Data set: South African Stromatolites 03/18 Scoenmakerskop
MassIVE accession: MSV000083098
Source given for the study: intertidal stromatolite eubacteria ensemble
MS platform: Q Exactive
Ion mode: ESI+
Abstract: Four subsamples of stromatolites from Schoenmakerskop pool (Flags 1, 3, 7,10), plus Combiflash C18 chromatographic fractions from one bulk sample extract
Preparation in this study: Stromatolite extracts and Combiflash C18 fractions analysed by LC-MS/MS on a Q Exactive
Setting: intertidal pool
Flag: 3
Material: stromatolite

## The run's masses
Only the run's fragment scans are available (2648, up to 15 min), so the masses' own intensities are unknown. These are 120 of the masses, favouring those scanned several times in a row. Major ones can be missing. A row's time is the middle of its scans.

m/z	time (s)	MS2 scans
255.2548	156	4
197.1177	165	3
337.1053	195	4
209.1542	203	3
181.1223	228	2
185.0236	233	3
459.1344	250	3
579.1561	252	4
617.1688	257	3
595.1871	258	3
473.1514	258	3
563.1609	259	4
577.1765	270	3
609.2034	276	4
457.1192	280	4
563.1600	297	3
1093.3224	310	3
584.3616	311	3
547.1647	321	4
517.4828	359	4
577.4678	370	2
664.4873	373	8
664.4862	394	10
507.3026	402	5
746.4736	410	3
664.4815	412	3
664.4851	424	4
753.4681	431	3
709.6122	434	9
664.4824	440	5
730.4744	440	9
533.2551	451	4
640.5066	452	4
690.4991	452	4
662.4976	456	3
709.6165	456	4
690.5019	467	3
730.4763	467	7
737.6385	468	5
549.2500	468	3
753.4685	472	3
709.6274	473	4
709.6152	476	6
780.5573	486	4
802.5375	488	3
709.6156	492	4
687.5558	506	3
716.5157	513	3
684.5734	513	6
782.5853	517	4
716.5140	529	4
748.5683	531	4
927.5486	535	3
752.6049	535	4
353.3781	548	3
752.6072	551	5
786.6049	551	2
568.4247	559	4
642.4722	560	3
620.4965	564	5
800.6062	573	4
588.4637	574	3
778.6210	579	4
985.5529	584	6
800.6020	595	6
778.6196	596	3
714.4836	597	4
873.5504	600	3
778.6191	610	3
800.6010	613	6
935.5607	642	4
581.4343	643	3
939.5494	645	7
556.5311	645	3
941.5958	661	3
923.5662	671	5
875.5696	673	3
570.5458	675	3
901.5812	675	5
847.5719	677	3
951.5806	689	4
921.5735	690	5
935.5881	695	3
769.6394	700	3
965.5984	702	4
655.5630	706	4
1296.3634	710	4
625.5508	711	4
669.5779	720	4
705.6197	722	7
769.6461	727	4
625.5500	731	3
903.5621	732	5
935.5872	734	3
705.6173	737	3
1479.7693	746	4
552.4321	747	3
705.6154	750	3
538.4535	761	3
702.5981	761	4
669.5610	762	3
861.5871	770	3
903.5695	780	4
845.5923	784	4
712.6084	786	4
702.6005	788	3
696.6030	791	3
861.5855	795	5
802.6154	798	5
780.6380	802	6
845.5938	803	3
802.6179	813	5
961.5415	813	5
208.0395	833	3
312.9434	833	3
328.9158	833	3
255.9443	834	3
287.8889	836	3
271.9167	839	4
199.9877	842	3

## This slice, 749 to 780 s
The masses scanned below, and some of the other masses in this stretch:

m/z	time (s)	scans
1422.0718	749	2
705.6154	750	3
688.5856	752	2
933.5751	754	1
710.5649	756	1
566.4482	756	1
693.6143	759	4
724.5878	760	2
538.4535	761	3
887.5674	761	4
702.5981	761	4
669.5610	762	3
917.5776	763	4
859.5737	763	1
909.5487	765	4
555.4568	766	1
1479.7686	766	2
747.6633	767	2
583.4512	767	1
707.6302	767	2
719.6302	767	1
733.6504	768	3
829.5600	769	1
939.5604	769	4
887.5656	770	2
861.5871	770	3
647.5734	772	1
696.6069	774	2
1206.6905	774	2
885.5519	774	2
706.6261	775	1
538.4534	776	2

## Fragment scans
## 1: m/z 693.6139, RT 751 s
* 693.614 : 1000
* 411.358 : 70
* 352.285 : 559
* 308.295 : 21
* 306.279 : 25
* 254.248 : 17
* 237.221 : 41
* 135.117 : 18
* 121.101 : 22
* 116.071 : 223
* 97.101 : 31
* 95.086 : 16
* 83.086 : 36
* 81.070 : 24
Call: C42H81N2O5+; most likely C42H80N2O5 as [M+H]+. No structure assigned. Likely class: Carboxylic acids and derivatives. A better scan would help confirm this.
Possible structures for C42H80N2O5 [M+H]+ (probability):
- CCCCCCCCC=CCCCCCCCC(=O)OC(CCCCCCCCCC)CCCCCCCC(=O)NC(CCCN)C(=O)O (12%)
- CCCCCCCCC=CCCCCCCCC(=O)OC(CCCCCCCCCCCCCCCC)CC(=O)NC(CCCN)C(=O)O (in silico) (5%)
- CCCCCCCCCCCCCCCC(CC(=O)NC(CCCN)C(=O)O)OC(=O)CCCCCCCCCC1CC1CCCCCC (4%)
- something else (79%)
Annotated peaks:
- 81.070: C6H9+
- 83.086: C6H11+
- 97.101: C7H13+
- 116.071: C5H10NO2+
- 121.101: C9H13+
- 237.221: C16H29O+
- 306.279: C20H36NO+
- 352.285: C21H38NO3+
- 411.358: C24H47N2O3+
- 693.614: C42H81N2O5+ precursor

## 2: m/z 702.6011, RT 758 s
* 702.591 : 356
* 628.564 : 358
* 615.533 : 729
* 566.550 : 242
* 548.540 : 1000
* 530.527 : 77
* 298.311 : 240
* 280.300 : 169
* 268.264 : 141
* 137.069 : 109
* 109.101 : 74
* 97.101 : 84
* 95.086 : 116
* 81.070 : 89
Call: Tentative formulas, best first: C44H80NO5+, score 0.72. Under C44H80NO5+: peaks explained: 628.564 C41H74NO3+, 615.533 C40H71O4+, 566.550 C36H72NO3+, 548.540 C36H70NO2+, 530.527 C36H68NO+, 298.311 C19H40NO+, 280.300 C19H38N+, 268.264 C17H34NO+, 109.101 C8H13+, 97.101 C7H13+, 95.086 C7H11+, 81.070 C6H9+.

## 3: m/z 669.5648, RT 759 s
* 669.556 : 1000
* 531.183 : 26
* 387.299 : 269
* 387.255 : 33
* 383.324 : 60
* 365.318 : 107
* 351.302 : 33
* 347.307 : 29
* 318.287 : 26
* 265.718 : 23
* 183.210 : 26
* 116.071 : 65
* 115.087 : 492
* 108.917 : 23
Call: Small ions: 116.071 C5H10NO2+, 115.087 C5H11N2O+.

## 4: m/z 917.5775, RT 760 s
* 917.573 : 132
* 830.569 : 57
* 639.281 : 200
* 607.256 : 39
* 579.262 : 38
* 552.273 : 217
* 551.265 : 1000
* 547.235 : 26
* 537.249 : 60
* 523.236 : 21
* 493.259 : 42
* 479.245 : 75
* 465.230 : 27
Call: Best ion formula, uncertain: C56H77N4O7+.
Possible structures for C56H76N4O7 [M+H]+ (probability):
- C=Cc1c(C)c2cc3nc(c4c5nc(cc6[nH]c(cc1[nH]2)c(C)c6CC)C(C)=C5C(=O)OC4(OC)C(=O)OC)C(CCC(=O)OCC=C(C)CCCC(C)CCCC(C)CCCC(C)C)C3C (12%)
- C=Cc1c2[nH]c(c1C)C=C1N=C(C(=C(O)C(=O)OC)C3=NC(=CC4=NC(=C2)C(C)=C4CC)C(C)=C3C(=O)OC)C(CCC(=O)OCC=C(C)CCCC(C)CCCC(C)CCCC(C)C)C1C (6%)
- something else (82%)
Annotated peaks:
- 537.249: C32H33N4O4+
- 551.265: C33H35N4O4+
- 639.281: C36H39N4O7+
- 917.573: C56H77N4O7+ precursor

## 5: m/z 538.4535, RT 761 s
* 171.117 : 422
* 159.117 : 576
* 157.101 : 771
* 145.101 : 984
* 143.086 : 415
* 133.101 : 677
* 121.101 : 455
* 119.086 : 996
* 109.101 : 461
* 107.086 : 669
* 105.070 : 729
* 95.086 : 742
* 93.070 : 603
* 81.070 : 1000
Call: Small ions: 171.117 C13H15+, 159.117 C12H15+, 157.101 C12H13+, 145.101 C11H13+, 143.086 C11H11+, 133.101 C10H13+, 121.101 C9H13+, 119.086 C9H11+, 109.101 C8H13+, 107.086 C8H11+, 105.070 C8H9+, 95.086 C7H11+, 93.070 C7H9+, 81.070 C6H9+.

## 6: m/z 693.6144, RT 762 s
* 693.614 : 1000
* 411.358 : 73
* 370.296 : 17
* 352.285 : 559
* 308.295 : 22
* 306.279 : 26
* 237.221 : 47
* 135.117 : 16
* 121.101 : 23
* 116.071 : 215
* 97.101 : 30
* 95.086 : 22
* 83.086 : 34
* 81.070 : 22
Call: C42H81N2O5+; most likely C42H80N2O5 as [M+H]+. No structure assigned. Likely class: Carboxylic acids and derivatives. A better scan would help confirm this.
Possible structures for C42H80N2O5 [M+H]+ (probability):
- CCCCCCCCC=CCCCCCCCC(=O)OC(CCCCCCCCCC)CCCCCCCC(=O)NC(CCCN)C(=O)O (12%)
- CCCCCCCCC=CCCCCCCCC(=O)OC(CCCCCCCCCCCCCCCC)CC(=O)NC(CCCN)C(=O)O (in silico) (5%)
- CCCCCCCCCCCCCCCC(CC(=O)NC(CCCN)C(=O)O)OC(=O)CCCCCCCCCC1CC1CCCCCC (4%)
- something else (79%)
Annotated peaks:
- 83.086: C6H11+
- 97.101: C7H13+
- 116.071: C5H10NO2+
- 121.101: C9H13+
- 237.221: C16H29O+
- 306.279: C20H36NO+
- 352.285: C21H38NO3+
- 411.358: C24H47N2O3+
- 693.614: C42H81N2O5+ precursor

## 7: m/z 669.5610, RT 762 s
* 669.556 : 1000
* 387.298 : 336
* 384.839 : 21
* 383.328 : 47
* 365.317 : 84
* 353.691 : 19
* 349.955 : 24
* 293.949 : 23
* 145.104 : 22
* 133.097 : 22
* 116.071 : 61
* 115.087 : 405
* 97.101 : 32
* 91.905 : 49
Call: Small ions: 116.071 C5H10NO2+, 115.087 C5H11N2O+, 97.101 C7H13+.

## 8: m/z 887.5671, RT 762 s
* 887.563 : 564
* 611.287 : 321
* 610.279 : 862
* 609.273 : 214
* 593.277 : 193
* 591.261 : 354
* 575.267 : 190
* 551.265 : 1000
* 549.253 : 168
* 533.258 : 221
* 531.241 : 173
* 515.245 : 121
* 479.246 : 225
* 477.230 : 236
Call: C55H75N4O6+; most likely C55H74N4O6 as [M+H]+. No structure assigned. Likely class: Tetrapyrroles and derivatives.
Annotated peaks:
- 531.241: C33H31N4O3+
- 533.258: C33H33N4O3+
- 549.253: C33H33N4O4+
- 551.265: C33H35N4O4+
- 575.267: C35H35N4O4+
- 591.261: C35H35N4O5+
- 593.277: C35H37N4O5+
- 609.273: C35H37N4O6+
- 610.279: C35H38N4O6+•
- 611.287: C35H39N4O6+
- 887.563: C55H75N4O6+ precursor

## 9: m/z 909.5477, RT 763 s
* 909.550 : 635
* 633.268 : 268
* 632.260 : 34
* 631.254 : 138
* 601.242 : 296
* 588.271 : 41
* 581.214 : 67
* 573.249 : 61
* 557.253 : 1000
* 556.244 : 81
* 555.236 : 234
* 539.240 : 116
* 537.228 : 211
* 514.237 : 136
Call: Best ion formula, uncertain: C55H74N4NaO6+. A better scan would help confirm this.
Annotated peaks:
- 555.236: C33H32N4NaO3+
- 581.214: C34H30N4NaO4+
- 588.271: C36H39NNaO5+
- 909.550: C55H74N4NaO6+ precursor

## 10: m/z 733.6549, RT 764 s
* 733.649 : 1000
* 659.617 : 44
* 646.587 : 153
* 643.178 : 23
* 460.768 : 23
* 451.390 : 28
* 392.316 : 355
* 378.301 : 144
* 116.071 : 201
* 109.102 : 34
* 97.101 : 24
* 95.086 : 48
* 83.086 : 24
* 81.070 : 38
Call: Small ions: 116.071 C5H10NO2+, 109.102 C8H13+, 97.101 C7H13+, 95.086 C7H11+, 83.086 C6H11+, 81.070 C6H9+.

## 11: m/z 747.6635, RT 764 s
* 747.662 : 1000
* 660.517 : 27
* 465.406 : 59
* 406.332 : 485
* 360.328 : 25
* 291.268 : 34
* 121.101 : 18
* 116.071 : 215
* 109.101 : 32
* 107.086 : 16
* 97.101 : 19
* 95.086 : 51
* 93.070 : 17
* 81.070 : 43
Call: Small ions: 116.071 C5H10NO2+, 109.101 C8H13+, 95.086 C7H11+, 81.070 C6H9+.

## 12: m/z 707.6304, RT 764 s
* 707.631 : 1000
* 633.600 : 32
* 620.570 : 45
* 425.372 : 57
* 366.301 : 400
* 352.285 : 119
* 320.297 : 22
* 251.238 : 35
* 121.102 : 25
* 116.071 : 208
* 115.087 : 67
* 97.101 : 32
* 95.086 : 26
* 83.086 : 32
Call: Small ions: 121.102 C9H13+, 116.071 C5H10NO2+, 115.087 C5H11N2O+, 97.101 C7H13+, 95.086 C7H11+, 83.086 C6H11+.

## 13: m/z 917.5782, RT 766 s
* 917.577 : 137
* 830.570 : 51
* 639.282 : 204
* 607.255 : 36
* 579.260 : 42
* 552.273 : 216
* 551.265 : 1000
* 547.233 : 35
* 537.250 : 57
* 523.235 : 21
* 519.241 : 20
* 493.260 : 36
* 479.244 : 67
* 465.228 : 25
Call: Best ion formula, uncertain: C56H77N4O7+.
Possible structures for C56H76N4O7 [M+H]+ (probability):
- C=Cc1c(C)c2cc3nc(c4c5nc(cc6[nH]c(cc1[nH]2)c(C)c6CC)C(C)=C5C(=O)OC4(OC)C(=O)OC)C(CCC(=O)OCC=C(C)CCCC(C)CCCC(C)CCCC(C)C)C3C (12%)
- C=Cc1c2[nH]c(c1C)C=C1N=C(C(=C(O)C(=O)OC)C3=NC(=CC4=NC(=C2)C(C)=C4CC)C(C)=C3C(=O)OC)C(CCC(=O)OCC=C(C)CCCC(C)CCCC(C)CCCC(C)C)C1C (6%)
- something else (82%)
Annotated peaks:
- 537.250: C32H33N4O4+
- 551.265: C33H35N4O4+
- 579.260: C34H35N4O5+
- 639.282: C36H39N4O7+
- 917.577: C56H77N4O7+ precursor

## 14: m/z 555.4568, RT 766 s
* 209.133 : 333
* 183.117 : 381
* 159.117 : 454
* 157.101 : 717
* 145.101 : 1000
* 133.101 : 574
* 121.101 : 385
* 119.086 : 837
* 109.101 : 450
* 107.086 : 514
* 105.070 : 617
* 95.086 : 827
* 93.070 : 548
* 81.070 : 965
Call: C40H59O+; most likely C40H58O as [M+H]+. No structure assigned. Likely class: Prenol lipids.
Annotated peaks:
- 81.070: C6H9+
- 93.070: C7H9+
- 95.086: C7H11+
- 105.070: C8H9+
- 107.086: C8H11+
- 109.101: C8H13+
- 119.086: C9H11+
- 121.101: C9H13+
- 133.101: C10H13+
- 145.101: C11H13+
- 157.101: C12H13+
- 159.117: C12H15+
- 183.117: C14H15+
- 209.133: C16H17+

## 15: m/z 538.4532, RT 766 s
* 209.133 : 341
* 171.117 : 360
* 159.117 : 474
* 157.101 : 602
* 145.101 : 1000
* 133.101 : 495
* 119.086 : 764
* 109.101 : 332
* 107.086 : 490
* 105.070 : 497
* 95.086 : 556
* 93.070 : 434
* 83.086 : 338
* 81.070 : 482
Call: Small ions: 171.117 C13H15+, 159.117 C12H15+, 157.101 C12H13+, 145.101 C11H13+, 133.101 C10H13+, 119.086 C9H11+, 109.101 C8H13+, 107.086 C8H11+, 105.070 C8H9+, 95.086 C7H11+, 93.070 C7H9+, 83.086 C6H11+, 81.070 C6H9+.

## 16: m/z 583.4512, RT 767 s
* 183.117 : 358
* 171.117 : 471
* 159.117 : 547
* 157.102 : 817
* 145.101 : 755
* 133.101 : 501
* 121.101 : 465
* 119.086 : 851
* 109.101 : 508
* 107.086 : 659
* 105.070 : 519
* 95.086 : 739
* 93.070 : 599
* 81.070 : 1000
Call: Tentative formulas, best first: C41H59O2+, score 0.66. Under C41H59O2+: fragments: 183.117 C14H15+, 171.117 C13H15+, 159.117 C12H15+, 157.102 C12H13+, 145.101 C11H13+, 133.101 C10H13+, 121.101 C9H13+, 119.086 C9H11+, 109.101 C8H13+, 107.086 C8H11+, 105.070 C8H9+, 95.086 C7H11+, 93.070 C7H9+, 81.070 C6H9+.

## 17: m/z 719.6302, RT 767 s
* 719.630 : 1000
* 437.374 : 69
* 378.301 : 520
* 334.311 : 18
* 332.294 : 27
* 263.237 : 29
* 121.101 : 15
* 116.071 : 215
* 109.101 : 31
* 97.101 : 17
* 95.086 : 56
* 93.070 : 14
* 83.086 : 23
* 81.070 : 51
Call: Best ion formula, uncertain: C44H83N2O5+.
Annotated peaks:
- 81.070: C6H9+
- 83.086: C6H11+
- 95.086: C7H11+
- 109.101: C8H13+
- 116.071: C5H10NO2+
- 263.237: C18H31O+
- 332.294: C22H38NO+
- 378.301: C23H40NO3+
- 437.374: C26H49N2O3+
- 719.630: C44H83N2O5+ precursor

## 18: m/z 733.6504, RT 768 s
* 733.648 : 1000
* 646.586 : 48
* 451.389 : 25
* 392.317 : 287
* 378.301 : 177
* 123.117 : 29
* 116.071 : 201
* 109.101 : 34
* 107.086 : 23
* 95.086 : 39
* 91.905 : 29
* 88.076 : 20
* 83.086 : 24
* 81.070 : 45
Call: Best ion formula, uncertain: C45H85N2O5+.
Annotated peaks:
- 81.070: C6H9+
- 83.086: C6H11+
- 88.076: C4H10NO+
- 95.086: C7H11+
- 107.086: C8H11+
- 109.101: C8H13+
- 116.071: C5H10NO2+
- 123.117: C9H15+
- 378.301: C23H40NO3+
- 392.317: C24H42NO3+
- 451.389: C27H51N2O3+
- 733.648: C45H85N2O5+ precursor

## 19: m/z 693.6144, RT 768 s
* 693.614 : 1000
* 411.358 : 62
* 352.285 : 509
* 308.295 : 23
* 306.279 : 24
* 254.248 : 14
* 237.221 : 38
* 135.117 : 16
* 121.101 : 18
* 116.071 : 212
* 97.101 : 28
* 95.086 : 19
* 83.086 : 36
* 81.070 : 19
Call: C42H81N2O5+; most likely C42H80N2O5 as [M+H]+. No structure assigned. A better scan would help confirm this.
Possible structures for C42H80N2O5 [M+H]+ (probability):
- CCCCCCCCC=CCCCCCCCC(=O)OC(CCCCCCCCCC)CCCCCCCC(=O)NC(CCCN)C(=O)O (12%)
- CCCCCCCCC=CCCCCCCCC(=O)OC(CCCCCCCCCCCCCCCC)CC(=O)NC(CCCN)C(=O)O (in silico) (5%)
- CCCCCCCCCCCCCCCC(CC(=O)NC(CCCN)C(=O)O)OC(=O)CCCCCCCCCC1CC1CCCCCC (4%)
- something else (79%)
Annotated peaks:
- 83.086: C6H11+
- 97.101: C7H13+
- 116.071: C5H10NO2+
- 237.221: C16H29O+
- 306.279: C20H36NO+
- 308.295: C20H38NO+
- 352.285: C21H38NO3+
- 411.358: C24H47N2O3+
- 693.614: C42H81N2O5+ precursor

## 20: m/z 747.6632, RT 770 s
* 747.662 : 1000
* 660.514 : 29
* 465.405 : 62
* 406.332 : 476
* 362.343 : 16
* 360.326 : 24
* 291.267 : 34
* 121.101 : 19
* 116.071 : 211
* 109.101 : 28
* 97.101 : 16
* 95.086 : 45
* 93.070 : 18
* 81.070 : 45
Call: Small ions: 116.071 C5H10NO2+, 109.101 C8H13+, 95.086 C7H11+, 81.070 C6H9+.

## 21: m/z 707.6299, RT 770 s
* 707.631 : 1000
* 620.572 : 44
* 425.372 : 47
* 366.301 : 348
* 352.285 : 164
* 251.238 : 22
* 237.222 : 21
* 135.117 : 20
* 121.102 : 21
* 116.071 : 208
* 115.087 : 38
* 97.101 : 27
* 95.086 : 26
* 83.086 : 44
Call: Small ions: 135.117 C10H15+, 121.102 C9H13+, 116.071 C5H10NO2+, 115.087 C5H11N2O+, 97.101 C7H13+, 95.086 C7H11+, 83.086 C6H11+. Tentative formulas, best first: C43H83N2O5+, score 0.24.

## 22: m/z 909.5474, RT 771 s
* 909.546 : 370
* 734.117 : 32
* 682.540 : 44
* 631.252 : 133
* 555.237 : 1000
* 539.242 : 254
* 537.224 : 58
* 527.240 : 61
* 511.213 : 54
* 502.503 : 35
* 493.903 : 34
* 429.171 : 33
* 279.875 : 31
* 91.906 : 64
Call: C55H74N4NaO6+; most likely C55H74N4O6 as [M+Na]+. No structure assigned. Likely class: Tetrapyrroles and derivatives. Another ion of the same compound would help confirm this.

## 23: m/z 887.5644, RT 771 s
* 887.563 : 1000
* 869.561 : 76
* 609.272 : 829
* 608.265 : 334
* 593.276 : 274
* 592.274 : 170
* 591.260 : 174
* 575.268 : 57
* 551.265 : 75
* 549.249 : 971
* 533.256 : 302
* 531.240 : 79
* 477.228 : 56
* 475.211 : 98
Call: C55H75N4O6+; most likely C55H74N4O6 as [M+H]+. No structure assigned. Likely class: Tetrapyrroles and derivatives.
Annotated peaks:
- 531.240: C33H31N4O3+
- 533.256: C33H33N4O3+
- 549.249: C33H33N4O4+
- 551.265: C33H35N4O4+
- 575.268: C35H35N4O4+
- 591.260: C35H35N4O5+
- 592.274: C37H38NO6+
- 593.276: C35H37N4O5+
- 608.265: C35H36N4O6+•
- 609.272: C35H37N4O6+
- 869.561: C55H73N4O5+ (H2O lost)
- 887.563: C55H75N4O6+ precursor

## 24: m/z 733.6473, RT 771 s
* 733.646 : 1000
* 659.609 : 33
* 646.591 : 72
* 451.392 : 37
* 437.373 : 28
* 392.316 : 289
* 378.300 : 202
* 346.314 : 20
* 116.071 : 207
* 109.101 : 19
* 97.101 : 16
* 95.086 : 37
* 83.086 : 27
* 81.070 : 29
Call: Best ion formula, uncertain: C45H85N2O5+.
Annotated peaks:
- 81.070: C6H9+
- 83.086: C6H11+
- 95.086: C7H11+
- 97.101: C7H13+
- 109.101: C8H13+
- 116.071: C5H10NO2+
- 378.300: C23H40NO3+
- 392.316: C24H42NO3+
- 437.373: C26H49N2O3+
- 451.392: C27H51N2O3+
- 659.609: C42H79N2O3+ (C3H6O2 lost)
- 733.646: C45H85N2O5+ precursor

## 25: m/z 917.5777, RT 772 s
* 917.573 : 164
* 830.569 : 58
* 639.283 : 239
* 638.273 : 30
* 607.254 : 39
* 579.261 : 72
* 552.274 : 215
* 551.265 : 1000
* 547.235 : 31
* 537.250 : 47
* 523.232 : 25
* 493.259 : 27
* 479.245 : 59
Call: Best ion formula, uncertain: C56H77N4O7+.
Possible structures for C56H76N4O7 [M+H]+ (probability):
- C=Cc1c(C)c2cc3nc(c4c5nc(cc6[nH]c(cc1[nH]2)c(C)c6CC)C(C)=C5C(=O)OC4(OC)C(=O)OC)C(CCC(=O)OCC=C(C)CCCC(C)CCCC(C)CCCC(C)C)C3C (12%)
- C=Cc1c2[nH]c(c1C)C=C1N=C(C(=C(O)C(=O)OC)C3=NC(=CC4=NC(=C2)C(C)=C4CC)C(C)=C3C(=O)OC)C(CCC(=O)OCC=C(C)CCCC(C)CCCC(C)CCCC(C)C)C1C (6%)
- something else (82%)
Annotated peaks:
- 537.250: C32H33N4O4+
- 551.265: C33H35N4O4+
- 579.261: C34H35N4O5+
- 639.283: C36H39N4O7+
- 917.573: C56H77N4O7+ precursor

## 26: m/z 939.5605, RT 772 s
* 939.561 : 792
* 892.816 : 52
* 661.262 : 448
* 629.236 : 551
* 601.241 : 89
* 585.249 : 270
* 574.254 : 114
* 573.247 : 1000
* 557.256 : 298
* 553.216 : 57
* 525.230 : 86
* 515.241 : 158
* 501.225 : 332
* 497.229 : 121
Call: Best ion formula, uncertain: C56H76N4NaO7+. Another ion of the same compound would help confirm this.
Annotated peaks:
- 629.236: C35H34N4NaO6+
- 939.561: C56H76N4NaO7+ precursor

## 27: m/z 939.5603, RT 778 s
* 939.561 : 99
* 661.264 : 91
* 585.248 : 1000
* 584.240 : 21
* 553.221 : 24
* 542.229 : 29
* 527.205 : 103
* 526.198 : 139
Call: Best ion formula, uncertain: C56H76N4NaO7+. Another ion of the same compound would help confirm this.

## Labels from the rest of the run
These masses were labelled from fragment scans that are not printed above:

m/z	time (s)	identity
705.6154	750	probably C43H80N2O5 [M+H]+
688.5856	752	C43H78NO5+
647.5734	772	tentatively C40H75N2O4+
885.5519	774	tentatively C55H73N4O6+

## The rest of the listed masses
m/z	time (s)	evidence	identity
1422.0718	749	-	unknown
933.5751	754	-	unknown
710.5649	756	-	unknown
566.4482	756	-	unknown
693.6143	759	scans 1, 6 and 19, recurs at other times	probably C42H80N2O5 [M+H]+ (perhaps background, or a peak's tail)
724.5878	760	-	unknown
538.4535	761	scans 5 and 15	unknown
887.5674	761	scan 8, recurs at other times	probably C55H74N4O6 [M+H]+ (perhaps background, or a peak's tail)
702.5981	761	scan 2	unknown
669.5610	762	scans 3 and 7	unknown
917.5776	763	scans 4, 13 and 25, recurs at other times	tentatively C56H77N4O7+ (perhaps background, or a peak's tail)
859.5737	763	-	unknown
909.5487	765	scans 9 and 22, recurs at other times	probably C55H74N4O6 [M+Na]+ (perhaps background, or a peak's tail)
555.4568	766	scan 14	probably C40H58O [M+H]+
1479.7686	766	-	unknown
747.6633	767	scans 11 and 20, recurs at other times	unknown (perhaps background, or a peak's tail)
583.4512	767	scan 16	unknown
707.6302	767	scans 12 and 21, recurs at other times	unknown (perhaps background, or a peak's tail)
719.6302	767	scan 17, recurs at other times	tentatively C44H83N2O5+ (perhaps background, or a peak's tail)
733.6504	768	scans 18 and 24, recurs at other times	tentatively C45H85N2O5+ (perhaps background, or a peak's tail)
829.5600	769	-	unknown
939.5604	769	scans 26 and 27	tentatively C56H76N4NaO7+
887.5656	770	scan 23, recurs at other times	probably C55H74N4O6 [M+H]+ (perhaps background, or a peak's tail)
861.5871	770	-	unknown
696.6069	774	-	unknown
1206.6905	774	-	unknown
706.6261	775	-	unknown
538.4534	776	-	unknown